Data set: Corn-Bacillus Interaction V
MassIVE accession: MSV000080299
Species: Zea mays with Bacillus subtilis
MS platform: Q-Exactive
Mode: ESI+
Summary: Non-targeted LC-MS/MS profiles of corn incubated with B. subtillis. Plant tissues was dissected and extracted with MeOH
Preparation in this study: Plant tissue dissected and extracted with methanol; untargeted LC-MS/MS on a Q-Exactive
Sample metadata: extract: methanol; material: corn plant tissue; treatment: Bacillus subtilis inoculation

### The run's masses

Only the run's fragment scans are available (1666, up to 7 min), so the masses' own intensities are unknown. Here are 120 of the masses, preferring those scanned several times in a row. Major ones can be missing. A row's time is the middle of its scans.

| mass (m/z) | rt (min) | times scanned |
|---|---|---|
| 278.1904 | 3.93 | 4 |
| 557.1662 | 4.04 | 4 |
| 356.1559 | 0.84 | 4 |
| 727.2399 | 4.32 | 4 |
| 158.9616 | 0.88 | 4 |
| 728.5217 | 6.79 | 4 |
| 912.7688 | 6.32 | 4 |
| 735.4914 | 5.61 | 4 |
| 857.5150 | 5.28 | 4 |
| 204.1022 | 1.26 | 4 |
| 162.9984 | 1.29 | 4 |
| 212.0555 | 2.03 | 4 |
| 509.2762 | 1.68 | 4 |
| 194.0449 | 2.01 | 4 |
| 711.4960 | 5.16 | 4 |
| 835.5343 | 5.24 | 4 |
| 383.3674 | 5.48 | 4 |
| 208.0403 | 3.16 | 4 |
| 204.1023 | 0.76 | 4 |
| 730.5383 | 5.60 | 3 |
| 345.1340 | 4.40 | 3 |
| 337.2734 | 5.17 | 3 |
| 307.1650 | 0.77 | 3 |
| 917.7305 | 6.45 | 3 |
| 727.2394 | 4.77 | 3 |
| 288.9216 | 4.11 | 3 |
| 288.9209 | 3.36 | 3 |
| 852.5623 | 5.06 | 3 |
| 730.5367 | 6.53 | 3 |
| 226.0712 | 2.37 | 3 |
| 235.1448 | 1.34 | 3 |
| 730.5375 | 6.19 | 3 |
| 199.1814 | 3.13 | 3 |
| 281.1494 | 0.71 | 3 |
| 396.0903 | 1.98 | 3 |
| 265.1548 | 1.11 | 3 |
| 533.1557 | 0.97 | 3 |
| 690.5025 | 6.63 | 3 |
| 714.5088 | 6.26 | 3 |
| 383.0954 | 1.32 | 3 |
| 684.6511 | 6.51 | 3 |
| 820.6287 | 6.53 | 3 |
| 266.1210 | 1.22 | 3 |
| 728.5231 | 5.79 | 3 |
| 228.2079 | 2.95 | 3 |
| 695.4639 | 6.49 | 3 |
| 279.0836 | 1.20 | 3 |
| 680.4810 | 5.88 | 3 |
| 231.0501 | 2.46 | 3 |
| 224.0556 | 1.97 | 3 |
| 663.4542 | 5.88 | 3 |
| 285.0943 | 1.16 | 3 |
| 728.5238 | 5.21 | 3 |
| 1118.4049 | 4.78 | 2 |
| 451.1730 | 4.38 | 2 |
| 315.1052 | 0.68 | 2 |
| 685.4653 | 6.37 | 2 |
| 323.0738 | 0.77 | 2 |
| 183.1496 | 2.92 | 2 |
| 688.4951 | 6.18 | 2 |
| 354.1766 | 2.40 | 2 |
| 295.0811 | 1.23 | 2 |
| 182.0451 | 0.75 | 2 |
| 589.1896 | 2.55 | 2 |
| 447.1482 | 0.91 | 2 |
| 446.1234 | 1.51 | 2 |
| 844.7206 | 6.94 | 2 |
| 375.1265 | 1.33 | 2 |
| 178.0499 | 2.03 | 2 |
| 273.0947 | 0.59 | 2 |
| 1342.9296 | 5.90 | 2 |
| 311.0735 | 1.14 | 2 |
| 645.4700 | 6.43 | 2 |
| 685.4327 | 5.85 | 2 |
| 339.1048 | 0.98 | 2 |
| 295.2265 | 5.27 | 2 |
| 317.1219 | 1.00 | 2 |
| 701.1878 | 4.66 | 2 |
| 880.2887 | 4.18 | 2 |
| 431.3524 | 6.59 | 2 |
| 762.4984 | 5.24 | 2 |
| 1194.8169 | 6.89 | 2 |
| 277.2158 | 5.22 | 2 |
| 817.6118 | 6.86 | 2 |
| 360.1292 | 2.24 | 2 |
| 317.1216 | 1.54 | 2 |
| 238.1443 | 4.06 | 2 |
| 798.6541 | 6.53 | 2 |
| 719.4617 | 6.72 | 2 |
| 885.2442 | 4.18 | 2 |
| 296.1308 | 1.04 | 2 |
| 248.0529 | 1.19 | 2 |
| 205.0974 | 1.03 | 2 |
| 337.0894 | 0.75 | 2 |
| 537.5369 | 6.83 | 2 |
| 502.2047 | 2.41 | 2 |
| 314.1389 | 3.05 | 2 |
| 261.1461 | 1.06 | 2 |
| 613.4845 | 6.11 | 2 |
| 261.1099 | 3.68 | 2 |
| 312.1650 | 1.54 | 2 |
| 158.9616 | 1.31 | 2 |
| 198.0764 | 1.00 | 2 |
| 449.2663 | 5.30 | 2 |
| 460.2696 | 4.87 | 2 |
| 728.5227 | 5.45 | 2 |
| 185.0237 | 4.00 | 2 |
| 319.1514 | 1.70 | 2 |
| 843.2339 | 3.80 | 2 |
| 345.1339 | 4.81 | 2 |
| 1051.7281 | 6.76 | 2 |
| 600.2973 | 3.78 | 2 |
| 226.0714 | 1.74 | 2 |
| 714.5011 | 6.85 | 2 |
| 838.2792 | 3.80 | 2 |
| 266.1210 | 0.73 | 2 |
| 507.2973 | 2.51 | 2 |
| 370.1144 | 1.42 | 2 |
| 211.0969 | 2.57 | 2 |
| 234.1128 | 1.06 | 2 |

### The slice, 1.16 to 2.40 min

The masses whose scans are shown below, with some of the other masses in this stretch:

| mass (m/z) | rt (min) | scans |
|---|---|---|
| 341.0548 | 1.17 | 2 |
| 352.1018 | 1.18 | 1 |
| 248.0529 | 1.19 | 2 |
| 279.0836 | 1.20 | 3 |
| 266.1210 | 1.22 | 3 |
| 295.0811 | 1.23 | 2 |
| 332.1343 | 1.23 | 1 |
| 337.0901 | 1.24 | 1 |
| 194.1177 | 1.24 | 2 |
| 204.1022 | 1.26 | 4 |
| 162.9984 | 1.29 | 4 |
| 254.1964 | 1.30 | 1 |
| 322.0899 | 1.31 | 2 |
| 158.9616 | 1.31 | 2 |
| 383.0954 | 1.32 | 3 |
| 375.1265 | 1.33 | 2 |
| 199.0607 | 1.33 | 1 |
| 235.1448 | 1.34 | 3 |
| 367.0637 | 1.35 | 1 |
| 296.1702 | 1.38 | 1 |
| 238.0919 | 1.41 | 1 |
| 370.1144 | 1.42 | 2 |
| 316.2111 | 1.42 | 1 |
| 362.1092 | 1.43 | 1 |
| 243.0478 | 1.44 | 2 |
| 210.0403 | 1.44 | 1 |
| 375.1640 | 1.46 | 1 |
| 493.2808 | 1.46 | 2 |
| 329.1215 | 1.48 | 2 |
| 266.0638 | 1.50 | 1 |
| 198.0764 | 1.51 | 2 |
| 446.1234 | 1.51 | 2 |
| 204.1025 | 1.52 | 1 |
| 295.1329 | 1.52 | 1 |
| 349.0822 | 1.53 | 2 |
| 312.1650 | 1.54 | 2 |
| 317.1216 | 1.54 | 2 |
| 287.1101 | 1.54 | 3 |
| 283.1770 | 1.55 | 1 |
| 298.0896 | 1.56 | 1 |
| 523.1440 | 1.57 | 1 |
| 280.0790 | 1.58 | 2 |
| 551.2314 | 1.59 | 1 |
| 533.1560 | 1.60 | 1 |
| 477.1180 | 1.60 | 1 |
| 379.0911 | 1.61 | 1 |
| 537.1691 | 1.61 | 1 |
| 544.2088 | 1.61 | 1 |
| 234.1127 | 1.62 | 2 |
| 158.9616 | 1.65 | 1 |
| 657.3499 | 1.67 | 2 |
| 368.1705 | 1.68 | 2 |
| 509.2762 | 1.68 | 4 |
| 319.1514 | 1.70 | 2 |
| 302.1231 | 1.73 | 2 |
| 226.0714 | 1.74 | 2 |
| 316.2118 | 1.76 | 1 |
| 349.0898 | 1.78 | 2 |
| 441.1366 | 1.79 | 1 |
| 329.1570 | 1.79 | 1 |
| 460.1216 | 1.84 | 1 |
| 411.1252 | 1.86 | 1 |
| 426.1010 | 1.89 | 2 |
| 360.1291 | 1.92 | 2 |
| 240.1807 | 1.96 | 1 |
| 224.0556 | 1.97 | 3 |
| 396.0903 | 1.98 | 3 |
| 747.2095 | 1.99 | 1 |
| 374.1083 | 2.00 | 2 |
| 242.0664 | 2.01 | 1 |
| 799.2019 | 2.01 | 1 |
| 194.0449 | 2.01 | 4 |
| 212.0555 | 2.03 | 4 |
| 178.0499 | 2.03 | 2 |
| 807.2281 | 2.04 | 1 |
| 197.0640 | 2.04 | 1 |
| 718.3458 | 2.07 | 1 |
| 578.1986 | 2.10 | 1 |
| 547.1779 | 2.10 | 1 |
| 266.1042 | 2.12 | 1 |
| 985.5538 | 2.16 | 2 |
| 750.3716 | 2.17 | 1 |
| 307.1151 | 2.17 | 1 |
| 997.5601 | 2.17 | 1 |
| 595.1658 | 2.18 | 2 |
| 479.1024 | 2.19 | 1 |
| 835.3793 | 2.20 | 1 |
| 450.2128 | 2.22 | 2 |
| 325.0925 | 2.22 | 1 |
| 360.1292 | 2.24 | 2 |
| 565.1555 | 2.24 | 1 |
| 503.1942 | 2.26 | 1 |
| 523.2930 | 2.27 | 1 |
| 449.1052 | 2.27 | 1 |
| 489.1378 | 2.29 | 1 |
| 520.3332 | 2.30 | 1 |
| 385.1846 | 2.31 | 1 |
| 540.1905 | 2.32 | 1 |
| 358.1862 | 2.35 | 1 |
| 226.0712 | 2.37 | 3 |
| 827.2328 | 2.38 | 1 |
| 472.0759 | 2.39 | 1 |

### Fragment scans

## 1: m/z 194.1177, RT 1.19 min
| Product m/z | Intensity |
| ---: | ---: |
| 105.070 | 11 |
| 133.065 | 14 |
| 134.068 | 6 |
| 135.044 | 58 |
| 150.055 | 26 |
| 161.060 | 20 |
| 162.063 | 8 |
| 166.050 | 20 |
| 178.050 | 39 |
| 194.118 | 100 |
Composition C11H16NO2+; not identified further. (p = 0.98).
Peaks: 105.070 C8H9+ | 133.065 C9H9O+ | 135.044 C8H7O2+ | 150.055 C8H8NO2+ | 194.118 C11H16NO2+ (precursor)

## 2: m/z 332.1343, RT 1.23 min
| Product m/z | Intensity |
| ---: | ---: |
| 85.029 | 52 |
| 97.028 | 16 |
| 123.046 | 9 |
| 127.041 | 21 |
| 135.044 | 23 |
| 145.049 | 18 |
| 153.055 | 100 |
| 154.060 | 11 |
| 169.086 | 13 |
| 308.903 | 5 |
Likely formula C14H18O8 ([M+NH4]+, ion C14H22NO8+). (p = 0.93).
Peaks: 85.029 C4H5O2+ | 97.028 C5H5O2+ | 135.044 C8H7O2+ | 145.049 C6H9O4+ | 153.055 C8H9O3+ | 169.086 C9H13O3+

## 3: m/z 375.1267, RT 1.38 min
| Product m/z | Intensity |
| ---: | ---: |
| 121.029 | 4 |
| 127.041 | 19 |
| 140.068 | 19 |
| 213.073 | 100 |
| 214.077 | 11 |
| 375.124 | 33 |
Likely formula C14H24O10 ([M+Na]+, ion C14H24NaO10+). A better scan would help confirm this. (p = 0.92).
Peaks: 213.073 C8H14NaO5+ | 375.124 C14H24NaO10+ (precursor)

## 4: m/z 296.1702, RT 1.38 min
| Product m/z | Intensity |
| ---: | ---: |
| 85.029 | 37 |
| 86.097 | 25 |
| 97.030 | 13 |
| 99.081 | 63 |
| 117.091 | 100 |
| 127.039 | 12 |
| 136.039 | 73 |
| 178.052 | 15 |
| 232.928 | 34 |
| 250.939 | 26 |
Best ion formula, uncertain: C12H26NO7+. (p = 0.88).
Peaks: 85.029 C4H5O2+ | 99.081 C6H11O+ | 117.091 C6H13O2+ | 127.039 C6H7O3+

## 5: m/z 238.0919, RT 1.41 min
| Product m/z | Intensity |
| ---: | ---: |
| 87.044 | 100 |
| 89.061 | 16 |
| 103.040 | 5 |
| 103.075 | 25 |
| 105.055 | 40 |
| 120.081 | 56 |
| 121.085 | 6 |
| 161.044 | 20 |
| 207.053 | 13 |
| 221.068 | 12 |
Likely formula C8H12O7 ([M+NH4]+, ion C8H16NO7+). (p = 0.76).
Peaks: 87.044 C4H7O2+ | 89.061 C4H9O2+ | 103.040 C4H7O3+ | 103.075 C5H11O2+ | 105.055 C4H9O3+ | 161.044 C6H9O5+

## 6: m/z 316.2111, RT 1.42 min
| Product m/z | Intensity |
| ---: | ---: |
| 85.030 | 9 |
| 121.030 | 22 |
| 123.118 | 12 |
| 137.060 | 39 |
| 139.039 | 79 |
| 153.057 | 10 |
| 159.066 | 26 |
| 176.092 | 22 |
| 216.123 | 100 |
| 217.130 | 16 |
Unassigned.

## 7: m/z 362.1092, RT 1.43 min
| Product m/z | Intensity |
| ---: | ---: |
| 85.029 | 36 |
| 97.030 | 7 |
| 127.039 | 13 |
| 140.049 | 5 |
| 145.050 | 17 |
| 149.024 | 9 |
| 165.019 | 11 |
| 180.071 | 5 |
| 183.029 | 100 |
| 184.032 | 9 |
Likely formula C14H16O10 ([M+NH4]+, ion C14H20NO10+). (p = 0.74).
Peaks: 85.029 C4H5O2+ | 127.039 C6H7O3+ | 145.050 C6H9O4+ | 149.024 C8H5O3+ | 165.019 C8H5O4+ | 183.029 C8H7O5+

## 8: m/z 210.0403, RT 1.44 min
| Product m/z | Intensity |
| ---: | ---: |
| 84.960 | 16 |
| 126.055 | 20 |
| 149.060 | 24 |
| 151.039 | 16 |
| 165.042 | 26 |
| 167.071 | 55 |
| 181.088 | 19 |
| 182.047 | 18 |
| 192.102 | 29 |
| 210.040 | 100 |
Composition C9H8NO5+; not identified further. A better scan would help confirm this.

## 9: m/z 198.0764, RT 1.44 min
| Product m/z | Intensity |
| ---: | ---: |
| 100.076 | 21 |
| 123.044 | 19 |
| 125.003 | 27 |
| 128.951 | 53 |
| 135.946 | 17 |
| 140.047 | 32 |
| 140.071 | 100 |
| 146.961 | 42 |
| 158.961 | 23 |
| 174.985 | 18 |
Best ion formula, uncertain: C9H12NO4+. A better scan would help confirm this. Some main peaks are unassigned, so the spectrum may be mixed.

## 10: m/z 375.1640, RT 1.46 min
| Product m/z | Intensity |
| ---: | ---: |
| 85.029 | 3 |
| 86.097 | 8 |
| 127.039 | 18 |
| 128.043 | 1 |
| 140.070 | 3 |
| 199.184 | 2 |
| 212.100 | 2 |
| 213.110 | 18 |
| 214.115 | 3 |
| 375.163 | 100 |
Neutral losses: C6H10O5 to 213.110. Low-mass fragments fit 127.039 C6H7O3+, 86.097 C5H12N+, 85.029 C4H5O2+.

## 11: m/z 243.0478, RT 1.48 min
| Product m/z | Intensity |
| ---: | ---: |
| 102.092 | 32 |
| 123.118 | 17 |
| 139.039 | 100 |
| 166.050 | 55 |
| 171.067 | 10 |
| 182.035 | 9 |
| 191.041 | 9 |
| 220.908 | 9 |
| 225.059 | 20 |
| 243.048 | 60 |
Comes out with scan 5, and the two masses fit one molecule, C8H12O7, as [M+NH4]+ there and [M+Na]+ here. That would make the ion C8H12NaO7+.

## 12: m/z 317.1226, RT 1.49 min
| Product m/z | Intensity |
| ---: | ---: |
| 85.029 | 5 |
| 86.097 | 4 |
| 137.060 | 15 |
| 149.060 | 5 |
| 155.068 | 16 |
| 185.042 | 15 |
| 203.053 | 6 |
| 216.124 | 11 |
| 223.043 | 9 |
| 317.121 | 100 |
Neutral losses: C6H12O6 to 137.060.

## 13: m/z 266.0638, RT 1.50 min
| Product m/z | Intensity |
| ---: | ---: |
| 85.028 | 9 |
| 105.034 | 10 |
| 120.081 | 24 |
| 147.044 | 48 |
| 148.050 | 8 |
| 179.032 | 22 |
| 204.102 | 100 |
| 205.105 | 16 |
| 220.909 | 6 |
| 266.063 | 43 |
Low-mass fragments fit 85.028 C4H5O2+.

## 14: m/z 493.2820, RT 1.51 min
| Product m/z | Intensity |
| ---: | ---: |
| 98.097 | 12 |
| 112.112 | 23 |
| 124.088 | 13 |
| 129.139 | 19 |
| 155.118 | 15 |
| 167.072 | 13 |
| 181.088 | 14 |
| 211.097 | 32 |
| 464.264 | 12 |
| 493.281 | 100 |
Tentatively O=C1C2c3cc(ccc3OC2c2ccc(O)cc2)C2CC(O)=NCCCN1CCCCNCCCN2 or a related isomer (C28H36N4O4, [M+H]+). A better scan would help confirm this. (p = 0.51).
Structure candidates for C28H36N4O4 [M+H]+, most likely first: O=C1C2c3cc(ccc3OC2c2ccc(O)cc2)C2CC(O)=NCCCN1CCCCNCCCN2, p=0.34 | O=C1CC2NCCCNCCCCN(CCCN1)C(=O)C1c3c(cccc32)OC1c1ccc(O)cc1, p=0.10 | O=C1CC2NCCCNCCCCN(CCCN1)C(=O)C=Cc1ccc(O)c(c1)Oc1ccc2cc1, p=0.05 | other, p=0.51
Peaks: 98.097 C6H12N+ | 112.112 C7H14N+ | 129.139 C7H17N2+ | 155.118 C8H15N2O+ | 167.072 C12H9N+• | 181.088 C13H11N+• | 211.097 C11H15O4+ | 493.281 C28H37N4O4+ (precursor)

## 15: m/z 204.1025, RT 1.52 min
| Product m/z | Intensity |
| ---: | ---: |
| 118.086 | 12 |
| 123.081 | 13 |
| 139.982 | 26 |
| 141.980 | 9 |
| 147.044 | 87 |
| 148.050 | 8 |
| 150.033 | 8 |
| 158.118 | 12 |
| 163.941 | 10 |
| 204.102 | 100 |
Best ion formula, uncertain: C12H14NO2+. A better scan would help confirm this. (p = 0.81).
Peaks: 123.081 C8H11O+ | 147.044 C9H7O2+ | 204.102 C12H14NO2+ (precursor)

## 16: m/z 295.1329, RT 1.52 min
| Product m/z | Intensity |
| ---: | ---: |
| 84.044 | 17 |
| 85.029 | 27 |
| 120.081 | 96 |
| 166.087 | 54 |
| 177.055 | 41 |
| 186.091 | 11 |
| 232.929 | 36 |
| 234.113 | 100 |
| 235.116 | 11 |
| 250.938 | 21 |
Low-mass fragments fit 120.081 C8H10N+, 85.029 C4H5O2+, 84.044 C4H6NO+.

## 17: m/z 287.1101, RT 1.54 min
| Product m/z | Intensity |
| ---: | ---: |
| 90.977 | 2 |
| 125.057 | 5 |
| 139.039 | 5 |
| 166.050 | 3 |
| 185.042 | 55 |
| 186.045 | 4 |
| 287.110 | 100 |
Likely formula C11H20O7 ([M+Na]+, ion C11H20NaO7+). (p = 0.82).
Structure candidates for C11H20O7 [M+Na]+, most likely first: CC(C)CC(=O)OC1OC(CO)C(O)C(O)C1O, p=0.15 | CCC(C)C(=O)OC1OC(CO)C(O)C(O)C1O (in silico), p=0.06 | other, p=0.79
Peaks: 125.057 C5H10NaO2+ | 139.039 C7H7O3+ | 185.042 C6H10NaO5+ | 287.110 C11H20NaO7+ (precursor)

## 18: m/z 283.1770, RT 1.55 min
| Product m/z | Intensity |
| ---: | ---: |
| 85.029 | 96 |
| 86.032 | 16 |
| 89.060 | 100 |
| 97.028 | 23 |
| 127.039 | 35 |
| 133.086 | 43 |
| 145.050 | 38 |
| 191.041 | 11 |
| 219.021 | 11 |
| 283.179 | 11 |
Tentative formulas, best first: C13H23N4O3+ 0.26. Low-mass fragments fit 133.086 C6H13O3+, 89.060 C4H9O2+.

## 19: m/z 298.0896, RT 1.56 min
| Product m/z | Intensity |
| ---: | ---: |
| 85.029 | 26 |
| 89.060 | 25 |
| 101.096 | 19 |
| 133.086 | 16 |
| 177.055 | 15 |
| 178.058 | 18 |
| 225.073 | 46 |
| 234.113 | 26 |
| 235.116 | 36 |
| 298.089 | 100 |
Low-mass fragments fit 101.096 C6H13O+, 89.060 C4H9O2+, 85.029 C4H5O2+.

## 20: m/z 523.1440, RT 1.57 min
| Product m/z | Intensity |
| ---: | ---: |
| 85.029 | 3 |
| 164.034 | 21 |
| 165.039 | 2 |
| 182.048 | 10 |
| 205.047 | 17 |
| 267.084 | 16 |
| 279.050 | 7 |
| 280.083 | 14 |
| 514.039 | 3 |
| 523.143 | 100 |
Best ion formula, uncertain: C22H28NaO13+. A better scan would help confirm this.

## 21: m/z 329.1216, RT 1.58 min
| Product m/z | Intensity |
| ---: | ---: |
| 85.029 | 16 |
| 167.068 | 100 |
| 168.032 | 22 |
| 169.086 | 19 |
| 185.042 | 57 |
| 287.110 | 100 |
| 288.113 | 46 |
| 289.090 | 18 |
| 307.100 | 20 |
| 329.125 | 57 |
Neutral losses: C2H2O to 287.110, C6H10O5 to 167.068. Low-mass fragments fit 85.029 C4H5O2+.

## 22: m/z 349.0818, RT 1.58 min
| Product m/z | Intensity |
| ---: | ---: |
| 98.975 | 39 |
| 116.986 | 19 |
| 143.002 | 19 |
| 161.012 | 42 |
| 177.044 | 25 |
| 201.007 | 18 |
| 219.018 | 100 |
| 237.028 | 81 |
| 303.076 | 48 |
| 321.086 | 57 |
Likely metal adduct ion. (p = 0.55)

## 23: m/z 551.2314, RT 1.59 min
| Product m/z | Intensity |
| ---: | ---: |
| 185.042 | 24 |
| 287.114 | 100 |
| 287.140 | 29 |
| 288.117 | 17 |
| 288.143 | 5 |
Appears at about the same time as scan 17, and together they fit one molecule, C11H20O7, as [M+Na]+ there and [2M+Na]+ here. The ion is then C22H40NaO14+.
Peaks: 185.042 C6H10NaO5+ | 287.114 C13H19O7+

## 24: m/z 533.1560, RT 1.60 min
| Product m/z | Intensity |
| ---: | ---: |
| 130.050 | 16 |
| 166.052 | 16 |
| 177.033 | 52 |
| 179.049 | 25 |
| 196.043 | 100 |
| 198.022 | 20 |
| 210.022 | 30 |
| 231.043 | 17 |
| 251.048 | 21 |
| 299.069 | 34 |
Likely formula C20H28N4O11S ([M+H]+, ion C20H29N4O11S+). (p = 0.79). Likely class: Carboxylic acids and derivatives.
Peaks: 130.050 C5H8NO3+ | 196.043 C9H10NO2S+ | 198.022 C8H8NO3S+ | 210.022 C9H8NO3S+ | 299.069 C12H15N2O5S+

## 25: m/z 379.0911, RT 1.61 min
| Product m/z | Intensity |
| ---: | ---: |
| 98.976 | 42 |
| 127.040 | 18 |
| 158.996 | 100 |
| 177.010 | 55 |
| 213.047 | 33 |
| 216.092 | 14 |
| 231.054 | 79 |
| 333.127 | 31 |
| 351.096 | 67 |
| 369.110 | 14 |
Neutral losses: CO to 351.096. Low-mass fragments fit 127.040 C6H7O3+.

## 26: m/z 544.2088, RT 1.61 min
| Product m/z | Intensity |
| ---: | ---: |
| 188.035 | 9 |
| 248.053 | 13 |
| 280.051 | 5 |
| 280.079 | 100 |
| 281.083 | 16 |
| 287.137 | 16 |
Tentative formulas, best first: C25H35N3NaO7S+ 0.25.

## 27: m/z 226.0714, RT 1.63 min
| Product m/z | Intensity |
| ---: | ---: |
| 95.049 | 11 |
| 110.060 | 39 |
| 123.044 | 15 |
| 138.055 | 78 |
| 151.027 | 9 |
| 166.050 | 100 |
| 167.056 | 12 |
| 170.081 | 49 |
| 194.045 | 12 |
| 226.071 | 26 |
Likely formula C10H11NO5 ([M+H]+, ion C10H12NO5+). (p = 0.98).
Peaks: 95.049 C6H7O+ | 110.060 C6H8NO+ | 123.044 C7H7O2+ | 138.055 C7H8NO2+ | 166.050 C8H8NO3+ | 170.081 C8H12NO3+ | 194.045 C9H8NO4+ | 226.071 C10H12NO5+ (precursor)

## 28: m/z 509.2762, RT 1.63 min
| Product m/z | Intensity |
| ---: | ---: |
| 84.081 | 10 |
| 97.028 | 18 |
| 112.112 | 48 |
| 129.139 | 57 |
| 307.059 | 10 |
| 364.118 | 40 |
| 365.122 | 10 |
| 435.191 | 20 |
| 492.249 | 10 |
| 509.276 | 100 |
Likely formula C28H36N4O5 ([M+H]+, ion C28H37N4O5+). (p = 0.96).
Peaks: 84.081 C5H10N+ | 97.028 C5H5O2+ | 112.112 C7H14N+ | 129.139 C7H17N2+ | 307.059 C18H11O5+ | 364.118 C21H18NO5+ | 435.191 C25H27N2O5+ | 492.249 C28H34N3O5+ | 509.276 C28H37N4O5+ (precursor)

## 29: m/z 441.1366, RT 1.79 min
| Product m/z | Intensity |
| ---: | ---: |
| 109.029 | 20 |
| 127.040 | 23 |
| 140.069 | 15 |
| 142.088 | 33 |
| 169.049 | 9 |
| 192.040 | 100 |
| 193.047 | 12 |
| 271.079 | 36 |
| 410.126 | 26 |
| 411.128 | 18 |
Not annotated.

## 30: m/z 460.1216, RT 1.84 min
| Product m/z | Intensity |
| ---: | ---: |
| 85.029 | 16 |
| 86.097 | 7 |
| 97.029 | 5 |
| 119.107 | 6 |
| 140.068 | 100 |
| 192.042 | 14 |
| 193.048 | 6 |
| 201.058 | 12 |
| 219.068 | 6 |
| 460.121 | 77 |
Likely formula C20H23NO10 ([M+Na]+, ion C20H23NNaO10+). Another ion of the same compound would help confirm this. (p = 0.74).
Peaks: 85.029 C4H5O2+ | 86.097 C5H12N+ | 97.029 C5H5O2+ | 119.107 C6H15O2+ | 140.068 C5H11NNaO2+ | 192.042 C11H7NNaO+ | 460.121 C20H23NNaO10+ (precursor)

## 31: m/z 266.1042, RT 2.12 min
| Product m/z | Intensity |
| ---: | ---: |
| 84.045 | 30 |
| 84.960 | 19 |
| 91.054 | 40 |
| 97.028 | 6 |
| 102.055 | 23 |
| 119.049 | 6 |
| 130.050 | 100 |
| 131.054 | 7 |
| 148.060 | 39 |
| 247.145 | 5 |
Likely N-Phenylacetylglutamic acid, O=C(O)CCC(NC(=O)Cc1ccccc1)C(=O)O (C13H15NO5, [M+H]+). (p = 0.83). Likely class: Carboxylic acids and derivatives.
Structure candidates for C13H15NO5 [M+H]+, most likely first: N-Phenylacetylglutamic acid, O=C(O)CCC(NC(=O)Cc1ccccc1)C(=O)O, p=0.83 | other, p=0.17
Peaks: 84.045 C4H6NO+ | 91.054 C7H7+ benzyl/tropylium | 97.028 C5H5O2+ | 102.055 C4H8NO2+ | 119.049 C8H7O+ from *C(=O)Cc1ccccc1 | 130.050 C5H8NO3+ | 148.060 C5H10NO4+ from *NC(CCC(=O)O)C(=O)O

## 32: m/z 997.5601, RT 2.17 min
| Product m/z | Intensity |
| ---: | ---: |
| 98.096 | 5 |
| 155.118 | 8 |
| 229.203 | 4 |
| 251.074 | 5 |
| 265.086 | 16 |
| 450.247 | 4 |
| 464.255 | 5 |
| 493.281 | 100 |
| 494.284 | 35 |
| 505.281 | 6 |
Low-mass fragments fit 155.118 C8H15N2O+, 98.096 C6H12N+.

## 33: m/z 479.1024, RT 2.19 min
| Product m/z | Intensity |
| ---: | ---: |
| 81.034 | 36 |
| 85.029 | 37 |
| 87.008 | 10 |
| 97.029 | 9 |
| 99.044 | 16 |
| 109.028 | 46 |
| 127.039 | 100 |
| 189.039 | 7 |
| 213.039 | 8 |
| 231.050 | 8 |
Likely formula C18H22O15 ([M+H]+, ion C18H23O15+). (p = 0.74).
Peaks: 81.034 C5H5O+ | 85.029 C4H5O2+ | 87.008 C3H3O3+ | 97.029 C5H5O2+ | 99.044 C5H7O2+ | 109.028 C6H5O2+ | 127.039 C6H7O3+ | 189.039 C7H9O6+ | 213.039 C9H9O6+ | 231.050 C9H11O7+

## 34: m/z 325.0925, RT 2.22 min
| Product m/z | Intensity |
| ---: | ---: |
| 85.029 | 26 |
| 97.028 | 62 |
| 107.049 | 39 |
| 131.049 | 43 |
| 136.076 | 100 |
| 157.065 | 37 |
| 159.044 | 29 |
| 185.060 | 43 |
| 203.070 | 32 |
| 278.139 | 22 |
Best ion formula, uncertain: C15H17O8+. (p = 0.59).
Peaks: 85.029 C4H5O2+ | 97.028 C5H5O2+ | 107.049 C7H7O+ | 131.049 C9H7O+ | 157.065 C11H9O+ | 159.044 C10H7O2+ | 185.060 C12H9O2+ | 203.070 C12H11O3+

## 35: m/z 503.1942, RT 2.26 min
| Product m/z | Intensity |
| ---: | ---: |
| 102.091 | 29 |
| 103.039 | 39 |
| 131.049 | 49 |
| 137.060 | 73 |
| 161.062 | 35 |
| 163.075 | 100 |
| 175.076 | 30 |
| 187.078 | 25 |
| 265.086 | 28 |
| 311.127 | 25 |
Composition C26H31O10+; not identified further. (p = 0.99).
Peaks: 103.039 C4H7O3+ | 131.049 C9H7O+ | 137.060 C8H9O2+ | 163.075 C10H11O2+ | 175.076 C11H11O2+ | 265.086 C17H13O3+ | 311.127 C19H19O4+

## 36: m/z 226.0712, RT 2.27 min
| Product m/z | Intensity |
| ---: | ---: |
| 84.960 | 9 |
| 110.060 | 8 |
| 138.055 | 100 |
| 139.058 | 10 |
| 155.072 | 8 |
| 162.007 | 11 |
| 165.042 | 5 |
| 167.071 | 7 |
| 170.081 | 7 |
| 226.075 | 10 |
Likely formula C10H11NO5 ([M+H]+, ion C10H12NO5+). (p = 0.94).
Peaks: 110.060 C6H8NO+ | 138.055 C7H8NO2+ | 167.071 C9H11O3+ | 170.081 C8H12NO3+

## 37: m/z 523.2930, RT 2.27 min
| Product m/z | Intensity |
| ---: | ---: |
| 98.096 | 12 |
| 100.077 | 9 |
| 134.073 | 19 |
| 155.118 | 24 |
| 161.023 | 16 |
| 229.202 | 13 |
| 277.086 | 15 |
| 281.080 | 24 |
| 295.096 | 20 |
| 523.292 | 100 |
Likely formula C29H38N4O5 ([M+H]+, ion C29H39N4O5+). (p = 0.95).
Structure candidates for C29H38N4O5 [M+H]+, most likely first: Ephedradine B, COc1cc(C2Oc3ccc4cc3C2C(=O)N2CCCCNCCCNC4CC(O)=NCCC2)ccc1O, p=0.11 | COc1cc2cc3c1OC(c1ccc(O)cc1)C3C(=O)N1CCCCNCCCNC2CC(=O)NCCC1, p=0.06 | COc1ccc(C2Oc3c(O)cc4cc3C2C(=O)N2CCCCNCCCNC4CC(=O)NCCC2)cc1 (in silico), p=0.05 | other, p=0.78
Peaks: 98.096 C6H12N+ | 100.077 C5H10NO+ | 134.073 C9H10O+• | 155.118 C8H15N2O+ | 161.023 C9H5O3+ | 229.202 C11H25N4O+ | 277.086 C18H13O3+ | 281.080 C17H13O4+ | 295.096 C18H15O4+ | 523.292 C29H39N4O5+ (precursor)

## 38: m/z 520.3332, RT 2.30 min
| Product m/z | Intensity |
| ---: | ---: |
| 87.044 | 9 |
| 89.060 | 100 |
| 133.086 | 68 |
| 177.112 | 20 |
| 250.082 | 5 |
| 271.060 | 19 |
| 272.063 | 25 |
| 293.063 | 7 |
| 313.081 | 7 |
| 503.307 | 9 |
Level 3: C22H46O12 | [M+NH4]+ | undecaethylene glycol or isomer | OCCOCCOCCOCCOCCOCCOCCOCCOCCOCCOCCO. (Organic oxygen compounds > Organooxygen compounds).
Peaks: 87.044 C4H7O2+ | 89.060 C4H9O2+ | 133.086 C6H13O3+ | 177.112 C8H17O4+ | 503.307 C22H47O12+

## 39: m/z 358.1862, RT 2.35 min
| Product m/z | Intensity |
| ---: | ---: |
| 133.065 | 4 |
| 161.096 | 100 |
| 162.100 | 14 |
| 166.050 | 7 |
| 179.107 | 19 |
Likely formula C17H24O7 ([M+NH4]+, ion C17H28NO7+). (p = 0.94).
Peaks: 133.065 C9H9O+ | 161.096 C11H13O+ | 166.050 C8H8NO3+ | 179.107 C11H15O2+

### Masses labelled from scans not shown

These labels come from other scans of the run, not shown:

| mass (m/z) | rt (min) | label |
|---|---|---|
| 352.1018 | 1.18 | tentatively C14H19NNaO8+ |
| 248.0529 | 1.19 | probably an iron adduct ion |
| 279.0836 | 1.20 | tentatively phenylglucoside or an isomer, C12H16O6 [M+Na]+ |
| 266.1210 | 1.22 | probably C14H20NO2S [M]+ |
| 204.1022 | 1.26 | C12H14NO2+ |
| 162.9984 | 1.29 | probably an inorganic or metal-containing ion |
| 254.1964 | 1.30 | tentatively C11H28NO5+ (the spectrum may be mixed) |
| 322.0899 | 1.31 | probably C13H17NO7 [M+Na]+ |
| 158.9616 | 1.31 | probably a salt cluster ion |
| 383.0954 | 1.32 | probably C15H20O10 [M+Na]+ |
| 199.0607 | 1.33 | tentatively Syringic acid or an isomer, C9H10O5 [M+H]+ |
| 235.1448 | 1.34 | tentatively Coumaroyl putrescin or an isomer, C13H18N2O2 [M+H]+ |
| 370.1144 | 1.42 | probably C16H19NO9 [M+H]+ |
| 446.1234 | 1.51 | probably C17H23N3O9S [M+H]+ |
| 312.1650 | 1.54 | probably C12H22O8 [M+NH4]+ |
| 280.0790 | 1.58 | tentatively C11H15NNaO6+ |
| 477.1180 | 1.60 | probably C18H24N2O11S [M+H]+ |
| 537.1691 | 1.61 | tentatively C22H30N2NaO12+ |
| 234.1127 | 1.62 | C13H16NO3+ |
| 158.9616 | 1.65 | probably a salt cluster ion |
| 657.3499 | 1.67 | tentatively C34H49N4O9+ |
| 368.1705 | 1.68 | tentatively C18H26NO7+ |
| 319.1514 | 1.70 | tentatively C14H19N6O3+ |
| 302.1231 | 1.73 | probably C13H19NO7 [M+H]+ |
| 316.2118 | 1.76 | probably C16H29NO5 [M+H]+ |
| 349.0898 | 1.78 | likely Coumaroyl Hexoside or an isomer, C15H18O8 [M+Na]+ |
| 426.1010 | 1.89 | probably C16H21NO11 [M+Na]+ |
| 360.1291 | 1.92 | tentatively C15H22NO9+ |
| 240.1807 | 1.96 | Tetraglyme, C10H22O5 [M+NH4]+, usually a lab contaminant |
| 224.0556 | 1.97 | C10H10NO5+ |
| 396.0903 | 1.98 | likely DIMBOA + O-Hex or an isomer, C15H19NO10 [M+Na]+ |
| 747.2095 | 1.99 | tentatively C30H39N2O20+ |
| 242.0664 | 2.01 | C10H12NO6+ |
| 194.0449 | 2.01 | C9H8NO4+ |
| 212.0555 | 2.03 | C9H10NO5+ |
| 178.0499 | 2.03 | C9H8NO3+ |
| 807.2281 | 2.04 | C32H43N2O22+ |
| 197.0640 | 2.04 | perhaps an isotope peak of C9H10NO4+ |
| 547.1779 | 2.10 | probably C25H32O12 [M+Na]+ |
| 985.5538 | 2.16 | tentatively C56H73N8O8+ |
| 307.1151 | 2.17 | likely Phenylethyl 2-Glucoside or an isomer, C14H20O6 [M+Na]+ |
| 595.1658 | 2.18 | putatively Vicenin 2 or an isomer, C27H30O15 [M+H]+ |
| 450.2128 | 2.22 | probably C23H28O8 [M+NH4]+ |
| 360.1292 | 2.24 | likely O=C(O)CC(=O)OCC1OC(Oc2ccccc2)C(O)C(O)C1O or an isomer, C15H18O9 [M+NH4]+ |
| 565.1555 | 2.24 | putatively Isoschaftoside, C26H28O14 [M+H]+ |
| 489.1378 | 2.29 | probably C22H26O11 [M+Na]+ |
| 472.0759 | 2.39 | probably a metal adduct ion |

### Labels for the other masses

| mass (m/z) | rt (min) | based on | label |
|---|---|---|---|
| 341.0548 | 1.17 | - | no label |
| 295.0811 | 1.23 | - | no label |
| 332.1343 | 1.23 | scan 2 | probably C14H18O8 [M+NH4]+ |
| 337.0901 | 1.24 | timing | probably [M+Na]+ of the molecule that gives 332.1343 (C14H18O8) |
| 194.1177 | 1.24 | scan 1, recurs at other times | C11H16NO2+ (perhaps background, or a peak's tail) |
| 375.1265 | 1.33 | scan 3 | probably C14H24O10 [M+Na]+ |
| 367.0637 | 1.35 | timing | probably [M+Na]+ of the molecule that gives 362.1092 (C14H16O10) |
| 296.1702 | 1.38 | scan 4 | tentatively C12H26NO7+ |
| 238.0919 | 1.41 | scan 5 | probably C8H12O7 [M+NH4]+ |
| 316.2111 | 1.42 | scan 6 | no label |
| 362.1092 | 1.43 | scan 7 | probably C14H16O10 [M+NH4]+ |
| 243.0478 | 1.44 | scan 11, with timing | probably [M+Na]+ of the molecule that gives 238.0919 (C8H12O7) |
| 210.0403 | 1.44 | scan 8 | probably C9H8NO5+ |
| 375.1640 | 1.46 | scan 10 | no label |
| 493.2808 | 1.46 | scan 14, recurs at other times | tentatively O=C1C2c3cc(ccc3OC2c2ccc(O)cc2)C2CC(O)=NCCCN1CCCCNCCCN2 or an isomer, C28H36N4O4 [M+H]+ (perhaps background, or a peak's tail) |
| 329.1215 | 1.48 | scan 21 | no label |
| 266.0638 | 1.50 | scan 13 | no label |
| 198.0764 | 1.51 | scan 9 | tentatively C9H12NO4+ (the spectrum may be mixed) |
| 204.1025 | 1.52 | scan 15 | tentatively C12H14NO2+ |
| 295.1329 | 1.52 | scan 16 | no label |
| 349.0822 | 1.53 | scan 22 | probably a metal adduct ion |
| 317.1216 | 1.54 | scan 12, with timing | probably [M+Na]+ of the molecule that gives 312.1650 (C12H22O8) |
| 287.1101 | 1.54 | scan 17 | probably C11H20O7 [M+Na]+ |
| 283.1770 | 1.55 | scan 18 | no label |
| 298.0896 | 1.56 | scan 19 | no label |
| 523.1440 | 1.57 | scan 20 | tentatively C22H28NaO13+ |
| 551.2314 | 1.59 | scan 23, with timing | probably [2M+Na]+ of the molecule that gives 287.1101 (C11H20O7) |
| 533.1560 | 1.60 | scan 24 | probably C20H28N4O11S [M+H]+ |
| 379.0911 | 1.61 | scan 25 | no label |
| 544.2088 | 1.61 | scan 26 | no label |
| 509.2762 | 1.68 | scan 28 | probably C28H36N4O5 [M+H]+ |
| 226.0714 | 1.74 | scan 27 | probably C10H11NO5 [M+H]+ |
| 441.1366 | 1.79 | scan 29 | no label |
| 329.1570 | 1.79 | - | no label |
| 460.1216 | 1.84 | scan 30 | probably C20H23NO10 [M+Na]+ |
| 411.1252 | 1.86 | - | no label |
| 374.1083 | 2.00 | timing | probably [M+H]+ of the molecule that gives 396.0903 (likely DIMBOA + O-Hex or an isomer) |
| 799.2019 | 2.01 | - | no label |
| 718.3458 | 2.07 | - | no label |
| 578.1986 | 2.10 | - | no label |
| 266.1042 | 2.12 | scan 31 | likely N-Phenylacetylglutamic acid, C13H15NO5 [M+H]+ |
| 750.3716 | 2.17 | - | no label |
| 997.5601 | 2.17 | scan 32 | no label |
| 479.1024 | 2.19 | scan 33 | probably C18H22O15 [M+H]+ |
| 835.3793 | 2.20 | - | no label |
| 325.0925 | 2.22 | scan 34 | tentatively C15H17O8+ |
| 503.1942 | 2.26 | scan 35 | C26H31O10+ |
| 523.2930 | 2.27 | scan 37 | probably C29H38N4O5 [M+H]+ |
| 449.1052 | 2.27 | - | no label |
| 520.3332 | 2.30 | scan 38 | tentatively undecaethylene glycol or an isomer, C22H46O12 [M+NH4]+, usually a lab contaminant |
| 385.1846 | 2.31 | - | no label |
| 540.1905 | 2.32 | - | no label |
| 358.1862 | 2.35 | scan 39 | probably C17H24O7 [M+NH4]+ |
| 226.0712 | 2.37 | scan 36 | probably C10H11NO5 [M+H]+ |
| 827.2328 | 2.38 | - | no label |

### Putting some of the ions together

- At 1.23 min, 2 masses probably come from one molecule, C14H18O8: 332.1343 [M+NH4]+ and 337.0901 [M+Na]+.
- At 1.41 min, 2 masses probably come from one molecule, C8H12O7: 238.0919 [M+NH4]+ and 243.0478 [M+Na]+.
- At 1.43 min, 2 masses probably come from one molecule, C14H16O10: 362.1092 [M+NH4]+ and 367.0637 [M+Na]+.
- At 1.54 min, 2 masses probably come from one molecule, C12H22O8: 312.1650 [M+NH4]+ and 317.1216 [M+Na]+.
- At 1.54 min, 2 masses probably come from one molecule, C11H20O7: 287.1101 [M+Na]+ and 551.2314 [2M+Na]+.
- At 1.98 min, 2 masses probably come from one molecule, likely DIMBOA + O-Hex or an isomer (C15H19NO10): 396.0903 [M+Na]+ and 374.1083 [M+H]+.